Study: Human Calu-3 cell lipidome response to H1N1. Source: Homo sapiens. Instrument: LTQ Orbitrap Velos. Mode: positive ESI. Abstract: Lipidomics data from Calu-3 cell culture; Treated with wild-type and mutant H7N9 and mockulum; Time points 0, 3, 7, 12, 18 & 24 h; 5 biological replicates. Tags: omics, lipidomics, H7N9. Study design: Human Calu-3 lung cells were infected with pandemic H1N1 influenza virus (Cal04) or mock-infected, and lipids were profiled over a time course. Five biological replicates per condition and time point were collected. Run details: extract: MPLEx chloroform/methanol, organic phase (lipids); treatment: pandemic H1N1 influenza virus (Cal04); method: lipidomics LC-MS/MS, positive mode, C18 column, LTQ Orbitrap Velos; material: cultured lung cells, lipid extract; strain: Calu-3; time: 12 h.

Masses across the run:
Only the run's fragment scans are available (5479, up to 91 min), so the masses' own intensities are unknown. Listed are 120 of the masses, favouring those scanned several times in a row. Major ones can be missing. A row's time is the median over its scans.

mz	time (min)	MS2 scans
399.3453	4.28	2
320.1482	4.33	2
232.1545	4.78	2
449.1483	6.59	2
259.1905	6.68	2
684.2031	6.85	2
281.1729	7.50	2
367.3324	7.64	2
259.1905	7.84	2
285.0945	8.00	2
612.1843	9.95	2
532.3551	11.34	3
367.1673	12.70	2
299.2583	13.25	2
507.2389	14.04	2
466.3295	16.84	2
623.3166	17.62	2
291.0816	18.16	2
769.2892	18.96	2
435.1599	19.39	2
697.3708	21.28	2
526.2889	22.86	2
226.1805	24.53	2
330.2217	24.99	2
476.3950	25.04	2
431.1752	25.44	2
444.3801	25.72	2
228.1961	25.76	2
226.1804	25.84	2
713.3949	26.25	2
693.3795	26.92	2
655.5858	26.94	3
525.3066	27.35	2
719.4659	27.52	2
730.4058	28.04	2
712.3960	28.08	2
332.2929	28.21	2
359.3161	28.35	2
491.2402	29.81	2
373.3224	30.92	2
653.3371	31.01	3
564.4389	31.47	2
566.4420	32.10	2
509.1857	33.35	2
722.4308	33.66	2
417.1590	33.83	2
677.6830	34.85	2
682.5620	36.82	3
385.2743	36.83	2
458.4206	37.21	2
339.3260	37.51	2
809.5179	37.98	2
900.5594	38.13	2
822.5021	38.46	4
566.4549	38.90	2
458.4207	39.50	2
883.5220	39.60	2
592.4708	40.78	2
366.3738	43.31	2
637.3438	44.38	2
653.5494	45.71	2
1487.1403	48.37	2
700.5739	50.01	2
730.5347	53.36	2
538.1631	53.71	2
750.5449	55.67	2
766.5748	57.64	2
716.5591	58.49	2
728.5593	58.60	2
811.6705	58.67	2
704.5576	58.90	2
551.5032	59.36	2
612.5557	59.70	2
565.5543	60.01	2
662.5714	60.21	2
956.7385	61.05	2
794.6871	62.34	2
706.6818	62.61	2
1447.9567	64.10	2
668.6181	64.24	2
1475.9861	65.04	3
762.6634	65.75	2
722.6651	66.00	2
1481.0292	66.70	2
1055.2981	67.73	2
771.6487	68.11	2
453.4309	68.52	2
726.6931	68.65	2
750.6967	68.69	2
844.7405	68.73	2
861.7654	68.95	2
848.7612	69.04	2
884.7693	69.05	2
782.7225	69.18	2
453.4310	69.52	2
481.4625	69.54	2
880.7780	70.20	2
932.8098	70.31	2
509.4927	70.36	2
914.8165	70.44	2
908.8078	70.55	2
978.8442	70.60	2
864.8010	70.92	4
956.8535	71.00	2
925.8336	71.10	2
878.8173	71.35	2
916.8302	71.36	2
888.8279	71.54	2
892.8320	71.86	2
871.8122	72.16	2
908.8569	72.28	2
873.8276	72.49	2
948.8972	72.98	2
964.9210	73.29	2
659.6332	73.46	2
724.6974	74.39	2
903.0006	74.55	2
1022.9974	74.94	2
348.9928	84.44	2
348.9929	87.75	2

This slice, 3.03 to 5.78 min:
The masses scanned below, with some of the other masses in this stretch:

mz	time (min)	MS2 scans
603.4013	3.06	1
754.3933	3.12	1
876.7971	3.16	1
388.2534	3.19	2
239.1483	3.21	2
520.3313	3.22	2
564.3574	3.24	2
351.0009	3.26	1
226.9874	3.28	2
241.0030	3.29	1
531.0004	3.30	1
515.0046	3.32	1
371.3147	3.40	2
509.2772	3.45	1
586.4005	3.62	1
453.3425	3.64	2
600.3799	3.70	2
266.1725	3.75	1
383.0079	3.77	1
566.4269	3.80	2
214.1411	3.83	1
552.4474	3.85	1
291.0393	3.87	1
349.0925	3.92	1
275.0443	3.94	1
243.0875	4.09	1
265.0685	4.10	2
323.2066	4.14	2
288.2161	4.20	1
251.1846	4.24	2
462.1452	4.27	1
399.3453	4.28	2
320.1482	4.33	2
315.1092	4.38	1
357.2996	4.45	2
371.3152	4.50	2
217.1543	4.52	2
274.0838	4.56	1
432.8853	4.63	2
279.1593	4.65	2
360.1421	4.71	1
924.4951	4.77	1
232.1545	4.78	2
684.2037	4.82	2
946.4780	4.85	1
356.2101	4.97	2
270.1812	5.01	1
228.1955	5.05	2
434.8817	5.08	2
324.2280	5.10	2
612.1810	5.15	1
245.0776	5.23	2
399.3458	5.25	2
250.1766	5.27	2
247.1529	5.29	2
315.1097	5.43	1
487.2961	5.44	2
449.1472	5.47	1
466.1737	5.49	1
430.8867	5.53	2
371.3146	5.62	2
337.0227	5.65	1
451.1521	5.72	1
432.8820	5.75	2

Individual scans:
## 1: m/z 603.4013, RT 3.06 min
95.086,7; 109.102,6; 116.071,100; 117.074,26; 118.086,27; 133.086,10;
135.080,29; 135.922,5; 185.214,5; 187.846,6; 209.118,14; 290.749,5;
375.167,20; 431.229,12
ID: By mass alone: 133.086 C6H13O3+, 118.086 C5H12NO2+, 116.071 C5H10NO2+, 109.102 C8H13+, 95.086 C7H11+. Ranked ion formulas (unconfirmed): C34H55N2O7+, score 0.24. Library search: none.

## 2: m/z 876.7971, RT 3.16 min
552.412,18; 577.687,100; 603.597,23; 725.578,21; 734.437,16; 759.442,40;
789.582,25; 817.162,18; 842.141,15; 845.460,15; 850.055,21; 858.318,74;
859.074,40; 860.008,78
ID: Best ion formula, uncertain: C55H106NO6+. This scan alone may not settle the call. Some main peaks are unassigned, so the spectrum may be mixed.

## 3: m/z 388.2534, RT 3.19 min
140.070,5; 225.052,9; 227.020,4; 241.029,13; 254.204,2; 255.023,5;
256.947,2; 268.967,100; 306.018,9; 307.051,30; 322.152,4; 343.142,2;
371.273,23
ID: Best ion formula, uncertain: C16H38NO9+. This scan alone may not settle the call. Some main peaks are unassigned, so the spectrum may be mixed.

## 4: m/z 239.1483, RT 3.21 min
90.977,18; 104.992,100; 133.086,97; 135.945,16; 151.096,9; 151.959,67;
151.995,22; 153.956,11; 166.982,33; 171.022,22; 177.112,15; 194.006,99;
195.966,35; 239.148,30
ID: The ion is C10H23O6+. This scan alone may not settle the call. Some main peaks are unassigned, so the spectrum may be mixed.

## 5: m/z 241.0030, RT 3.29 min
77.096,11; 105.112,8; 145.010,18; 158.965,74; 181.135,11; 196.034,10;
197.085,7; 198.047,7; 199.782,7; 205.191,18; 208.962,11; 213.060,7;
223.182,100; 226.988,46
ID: Likely inorganic or metal-containing ion. This scan alone may not settle the call. Confidence 0.74.

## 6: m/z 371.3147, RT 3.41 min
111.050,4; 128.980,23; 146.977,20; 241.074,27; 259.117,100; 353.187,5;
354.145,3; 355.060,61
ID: Best ion formula, uncertain: C22H43O4+. This scan alone may not settle the call. Some main peaks are unassigned, so the spectrum may be mixed.

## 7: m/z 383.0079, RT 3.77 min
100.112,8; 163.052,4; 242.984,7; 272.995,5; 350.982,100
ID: Neutral losses: CH4O to 350.982. By mass alone: 100.112 C6H14N+. Formula: undetermined. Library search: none.

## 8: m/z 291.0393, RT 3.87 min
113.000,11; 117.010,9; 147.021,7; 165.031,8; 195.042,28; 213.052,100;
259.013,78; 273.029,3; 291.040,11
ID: Likely metal adduct ion. Confidence 0.50.

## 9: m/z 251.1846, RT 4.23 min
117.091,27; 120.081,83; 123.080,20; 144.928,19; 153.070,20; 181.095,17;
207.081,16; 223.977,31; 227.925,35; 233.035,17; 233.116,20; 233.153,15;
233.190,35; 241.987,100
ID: By mass alone: 120.081 C8H10N+. Commonly read as 120.081 (phenylalanine immonium), though other structures fit. Formula: undetermined. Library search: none.

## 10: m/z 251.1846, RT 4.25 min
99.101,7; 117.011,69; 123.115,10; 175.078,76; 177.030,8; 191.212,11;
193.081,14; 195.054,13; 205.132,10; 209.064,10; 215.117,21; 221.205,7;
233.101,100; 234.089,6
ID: Best ion formula, uncertain: C12H27O5+. This scan alone may not settle the call. Some main peaks are unassigned, so the spectrum may be mixed.

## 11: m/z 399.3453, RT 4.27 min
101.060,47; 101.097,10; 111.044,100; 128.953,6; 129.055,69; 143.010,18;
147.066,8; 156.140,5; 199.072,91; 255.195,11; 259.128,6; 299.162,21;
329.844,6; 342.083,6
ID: C24H47O4+; most likely C24H46O4 as [M+H]+. No structure assigned. Confidence 0.97.
Fragment ions:
  101.060 C5H9O2+
  101.097 C6H13O+
  111.044 C6H7O2+
  129.055 C6H9O3+
  147.066 C6H11O4+
  255.195 C15H27O3+
Ranked candidates for C24H46O4 [M+H]+:
  bis(7-methyloctyl) hexanedioate, CC(C)CCCCCCOC(=O)CCCCC(=O)OCCCCCCC(C)C 13%
  bis(3,5,5-trimethylhexyl) hexanedioate, CC(CCOC(=O)CCCCC(=O)OCCC(C)CC(C)(C)C)CC(C)(C)C 5%
  dinonyl hexanedioate, CCCCCCCCCOC(=O)CCCCC(=O)OCCCCCCCCC 4%
  not listed 78%

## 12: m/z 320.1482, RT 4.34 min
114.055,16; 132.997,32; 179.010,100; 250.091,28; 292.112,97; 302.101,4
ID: The ion is C17H22NO5+. This scan alone may not settle the call. Some main peaks are unassigned, so the spectrum may be mixed.

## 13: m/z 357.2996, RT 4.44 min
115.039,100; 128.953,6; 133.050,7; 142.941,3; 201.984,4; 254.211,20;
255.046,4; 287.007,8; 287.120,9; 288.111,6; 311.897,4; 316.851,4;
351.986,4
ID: C21H41O4+; most likely C21H40O4 as [M+H]+. No structure assigned. This scan alone may not settle the call. Confidence 0.91.
Fragment ions:
  115.039 C5H7O3+
  133.050 C5H9O4+

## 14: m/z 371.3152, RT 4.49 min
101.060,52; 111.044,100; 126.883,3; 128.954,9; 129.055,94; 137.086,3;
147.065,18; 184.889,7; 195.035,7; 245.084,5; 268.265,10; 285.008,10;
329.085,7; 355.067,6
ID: C22H43O4+; most likely C22H42O4 as [M+H]+. No structure assigned. Confidence 0.98. Class: Fatty Acyls.
Fragment ions:
  101.060 C5H9O2+
  111.044 C6H7O2+
  129.055 C6H9O3+
  147.065 C6H11O4+

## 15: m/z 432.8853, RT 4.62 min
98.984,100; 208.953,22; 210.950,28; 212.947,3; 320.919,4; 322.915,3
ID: Likely inorganic or metal-containing ion. Confidence 0.80.

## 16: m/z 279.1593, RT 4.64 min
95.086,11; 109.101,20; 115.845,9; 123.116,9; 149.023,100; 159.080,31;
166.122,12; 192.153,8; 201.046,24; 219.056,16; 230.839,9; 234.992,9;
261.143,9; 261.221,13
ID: C16H23O4+; most likely C16H22O4 as [M+H]+. No structure assigned. Confidence 0.85. Class: Benzene and substituted derivatives.
Fragment ions:
  95.086 C7H11+
  109.101 C8H13+
  123.116 C9H15+
  149.023 C8H5O3+
  159.080 C11H11O+
Ranked candidates for C16H22O4 [M+H]+:
  Dibutyl phthalate, CCCCOC(=O)c1ccccc1C(=O)OCCCC 9%
  Octyl hydrogen phthalate, CCCCCCCCOC(=O)c1ccccc1C(=O)O 3%
  not listed 88%

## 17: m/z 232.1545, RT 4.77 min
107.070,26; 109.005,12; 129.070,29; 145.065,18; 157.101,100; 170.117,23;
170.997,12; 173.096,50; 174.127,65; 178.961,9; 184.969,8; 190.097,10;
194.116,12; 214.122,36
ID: The ion is C11H22NO4+. This scan alone may not settle the call.

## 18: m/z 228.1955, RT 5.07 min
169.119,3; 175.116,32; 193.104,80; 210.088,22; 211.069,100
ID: Best ion formula, uncertain: C13H26NO2+. This scan alone may not settle the call. Some main peaks are unassigned, so the spectrum may be mixed.

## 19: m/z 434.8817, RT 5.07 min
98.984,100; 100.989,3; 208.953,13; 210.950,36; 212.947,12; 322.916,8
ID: Likely inorganic or metal-containing ion. Confidence 0.80.

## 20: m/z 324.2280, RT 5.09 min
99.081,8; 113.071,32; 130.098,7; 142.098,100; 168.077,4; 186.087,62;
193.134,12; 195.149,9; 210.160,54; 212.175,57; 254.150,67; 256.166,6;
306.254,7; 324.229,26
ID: Best ion formula, uncertain: C17H30N3O3+. Confidence 0.60.
Fragment ions:
  99.081 C6H11O+
  113.071 C5H9N2O+
  130.098 C5H12N3O+
  142.098 C6H12N3O+
  168.077 C7H10N3O2+
  186.087 C7H12N3O3+
  193.134 C11H17N2O+
  195.149 C11H19N2O+
  210.160 C11H20N3O+
  212.175 C11H22N3O+
  254.150 C12H20N3O3+
  256.166 C12H22N3O3+
  324.229 C17H30N3O3+ (precursor)

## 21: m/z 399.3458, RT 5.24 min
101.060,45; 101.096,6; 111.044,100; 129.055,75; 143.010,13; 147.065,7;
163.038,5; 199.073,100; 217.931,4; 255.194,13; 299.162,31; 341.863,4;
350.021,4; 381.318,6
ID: The ion is C24H47O4+. Confidence 0.97.
Fragment ions:
  101.060 C5H9O2+
  101.096 C6H13O+
  111.044 C6H7O2+
  129.055 C6H9O3+
  147.065 C6H11O4+
  255.194 C15H27O3+

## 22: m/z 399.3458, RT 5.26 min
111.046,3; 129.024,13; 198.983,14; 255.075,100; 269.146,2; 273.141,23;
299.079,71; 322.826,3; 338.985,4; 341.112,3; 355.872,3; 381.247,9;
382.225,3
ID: The ion is C24H47O4+. This scan alone may not settle the call. Some main peaks are unassigned, so the spectrum may be mixed.

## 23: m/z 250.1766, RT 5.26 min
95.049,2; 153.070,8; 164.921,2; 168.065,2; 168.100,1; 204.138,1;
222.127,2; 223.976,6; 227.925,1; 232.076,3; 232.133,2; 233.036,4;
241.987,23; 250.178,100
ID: Best ion formula, uncertain: C13H25NNaO2+. Another ion of the same compound would help confirm this.

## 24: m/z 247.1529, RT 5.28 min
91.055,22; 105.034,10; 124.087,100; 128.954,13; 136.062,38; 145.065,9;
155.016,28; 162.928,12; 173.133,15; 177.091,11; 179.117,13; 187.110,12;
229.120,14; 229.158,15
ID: Best ion formula, uncertain: C12H23O5+. This spectrum alone may not be enough to confirm it.

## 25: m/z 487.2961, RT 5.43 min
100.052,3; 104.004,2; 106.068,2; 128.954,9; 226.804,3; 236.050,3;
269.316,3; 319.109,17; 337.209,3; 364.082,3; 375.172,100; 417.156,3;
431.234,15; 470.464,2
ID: C29H44O4P+; most likely C29H43O4P as [M+H]+. No structure assigned. Confidence 0.89.
Fragment ions:
  319.109 C17H20O4P+
  375.172 C21H28O4P+
  431.234 C25H36O4P+
Ranked candidates for C29H43O4P [M+H]+:
  CC(C)(C)c1cc2c(c(C(C)(C)C)c1)OP(=O)(O)Oc1c(cc(C(C)(C)C)cc1C(C)(C)C)C2 32%
  CC(C)(C)c1ccc2c(C(C)(C)C)c1Cc1c(C(C)(C)C)ccc(c1C(C)(C)C)OP(=O)(O)O2 4%
  COP1(=O)Oc2c(cc(C(C)(C)C)cc2C(C)(C)C)-c2cc(C(C)(C)C)cc(C(C)(C)C)c2O1 4%
  CC(C)(C)c1cc2c(c(C(C)(C)C)c1)Cc1c(cc(C(C)(C)C)cc1C(C)(C)C)OP(=O)(O)O2 4%
  not listed 56%

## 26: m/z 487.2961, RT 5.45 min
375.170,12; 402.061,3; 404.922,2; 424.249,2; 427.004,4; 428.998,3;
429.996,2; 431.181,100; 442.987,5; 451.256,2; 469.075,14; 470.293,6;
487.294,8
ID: The ion is C29H44O4P+. This scan alone may not settle the call. Some main peaks are unassigned, so the spectrum may be mixed.

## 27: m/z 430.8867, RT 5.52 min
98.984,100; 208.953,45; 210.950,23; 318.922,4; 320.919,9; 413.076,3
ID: Likely inorganic or metal-containing ion. Confidence 0.80.

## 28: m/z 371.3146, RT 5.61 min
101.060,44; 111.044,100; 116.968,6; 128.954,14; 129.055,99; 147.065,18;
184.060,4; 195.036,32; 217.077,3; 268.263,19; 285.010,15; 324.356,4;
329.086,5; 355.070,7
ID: Tentatively Di(2-ethylhexyl) adipate, CCCCC(CC)COC(=O)CCCCC(=O)OCC(CC)CCCC or a related isomer (C22H42O4, [M+H]+). Confidence 0.68.
Fragment ions:
  101.060 C5H9O2+
  111.044 C6H7O2+
  129.055 C6H9O3+
  147.065 C6H11O4+
Ranked candidates for C22H42O4 [M+H]+:
  Di(2-ethylhexyl) adipate, CCCCC(CC)COC(=O)CCCCC(=O)OCC(CC)CCCC 38%
  Dioctyl adipate, CCCCCCCCOC(=O)CCCCC(=O)OCCCCCCCC 5%
  not listed 57%

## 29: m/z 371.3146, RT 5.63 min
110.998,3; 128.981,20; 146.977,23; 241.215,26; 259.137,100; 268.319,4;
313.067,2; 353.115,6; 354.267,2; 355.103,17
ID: The ion is C22H43O4+. This scan alone may not settle the call. Some main peaks are unassigned, so the spectrum may be mixed.

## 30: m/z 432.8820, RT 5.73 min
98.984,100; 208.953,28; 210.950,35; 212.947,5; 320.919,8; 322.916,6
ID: Likely inorganic or metal-containing ion. Confidence 0.80.

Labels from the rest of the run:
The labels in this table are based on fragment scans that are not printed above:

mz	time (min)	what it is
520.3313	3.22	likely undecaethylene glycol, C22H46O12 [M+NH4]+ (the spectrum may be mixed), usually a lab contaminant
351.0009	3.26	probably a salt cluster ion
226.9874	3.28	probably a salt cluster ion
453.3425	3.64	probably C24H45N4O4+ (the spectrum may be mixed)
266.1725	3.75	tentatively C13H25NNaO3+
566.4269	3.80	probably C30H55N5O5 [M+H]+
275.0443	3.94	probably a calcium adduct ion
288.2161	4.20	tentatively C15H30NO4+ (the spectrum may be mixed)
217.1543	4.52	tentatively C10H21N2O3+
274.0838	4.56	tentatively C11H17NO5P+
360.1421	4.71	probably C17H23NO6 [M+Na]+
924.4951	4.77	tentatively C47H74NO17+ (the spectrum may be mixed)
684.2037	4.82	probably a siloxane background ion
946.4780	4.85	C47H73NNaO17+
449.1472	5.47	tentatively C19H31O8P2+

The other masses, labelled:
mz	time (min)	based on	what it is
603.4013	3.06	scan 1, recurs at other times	not assigned (perhaps background, or a peak's tail)
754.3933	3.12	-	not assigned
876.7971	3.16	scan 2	tentatively C55H106NO6+ (the spectrum may be mixed)
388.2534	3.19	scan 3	tentatively C16H38NO9+ (the spectrum may be mixed)
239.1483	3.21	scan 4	probably C10H23O6+ (the spectrum may be mixed)
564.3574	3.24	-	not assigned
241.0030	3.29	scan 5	probably an inorganic or metal-containing ion
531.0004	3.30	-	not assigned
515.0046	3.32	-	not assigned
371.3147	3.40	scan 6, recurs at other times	tentatively C22H43O4+ (the spectrum may be mixed) (perhaps background, or a peak's tail)
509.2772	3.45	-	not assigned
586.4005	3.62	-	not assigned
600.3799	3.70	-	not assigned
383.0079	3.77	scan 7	not assigned
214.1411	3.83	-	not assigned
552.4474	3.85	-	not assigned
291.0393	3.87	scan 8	probably a metal adduct ion
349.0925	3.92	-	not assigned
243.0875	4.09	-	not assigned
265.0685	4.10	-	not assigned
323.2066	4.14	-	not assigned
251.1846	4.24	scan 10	tentatively C12H27O5+ (the spectrum may be mixed)
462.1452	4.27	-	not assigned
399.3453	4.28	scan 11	probably C24H46O4 [M+H]+
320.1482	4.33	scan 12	probably C17H22NO5+ (the spectrum may be mixed)
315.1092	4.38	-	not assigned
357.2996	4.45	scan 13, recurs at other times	probably C21H40O4 [M+H]+ (perhaps background, or a peak's tail)
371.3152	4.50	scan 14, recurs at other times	probably C22H42O4 [M+H]+ (perhaps background, or a peak's tail)
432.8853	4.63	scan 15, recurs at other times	probably an inorganic or metal-containing ion (perhaps background, or a peak's tail)
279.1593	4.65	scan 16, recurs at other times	probably C16H22O4 [M+H]+ (perhaps background, or a peak's tail)
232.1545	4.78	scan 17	probably C11H22NO4+
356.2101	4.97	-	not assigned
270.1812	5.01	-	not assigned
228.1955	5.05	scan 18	tentatively C13H26NO2+ (the spectrum may be mixed)
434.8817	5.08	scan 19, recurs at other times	probably an inorganic or metal-containing ion (perhaps background, or a peak's tail)
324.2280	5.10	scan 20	tentatively C17H30N3O3+
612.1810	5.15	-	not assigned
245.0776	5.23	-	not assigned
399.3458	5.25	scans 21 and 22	C24H47O4+
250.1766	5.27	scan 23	tentatively C13H25NNaO2+
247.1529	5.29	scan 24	tentatively C12H23O5+
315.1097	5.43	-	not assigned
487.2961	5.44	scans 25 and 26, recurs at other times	probably C29H43O4P [M+H]+ (perhaps background, or a peak's tail)
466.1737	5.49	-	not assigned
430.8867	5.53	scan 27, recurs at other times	probably an inorganic or metal-containing ion (perhaps background, or a peak's tail)
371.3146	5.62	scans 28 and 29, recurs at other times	tentatively Di(2-ethylhexyl) adipate or an isomer, C22H42O4 [M+H]+, usually a lab contaminant (perhaps background, or a peak's tail)
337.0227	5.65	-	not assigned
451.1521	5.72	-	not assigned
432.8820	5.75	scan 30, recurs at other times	probably an inorganic or metal-containing ion (perhaps background, or a peak's tail)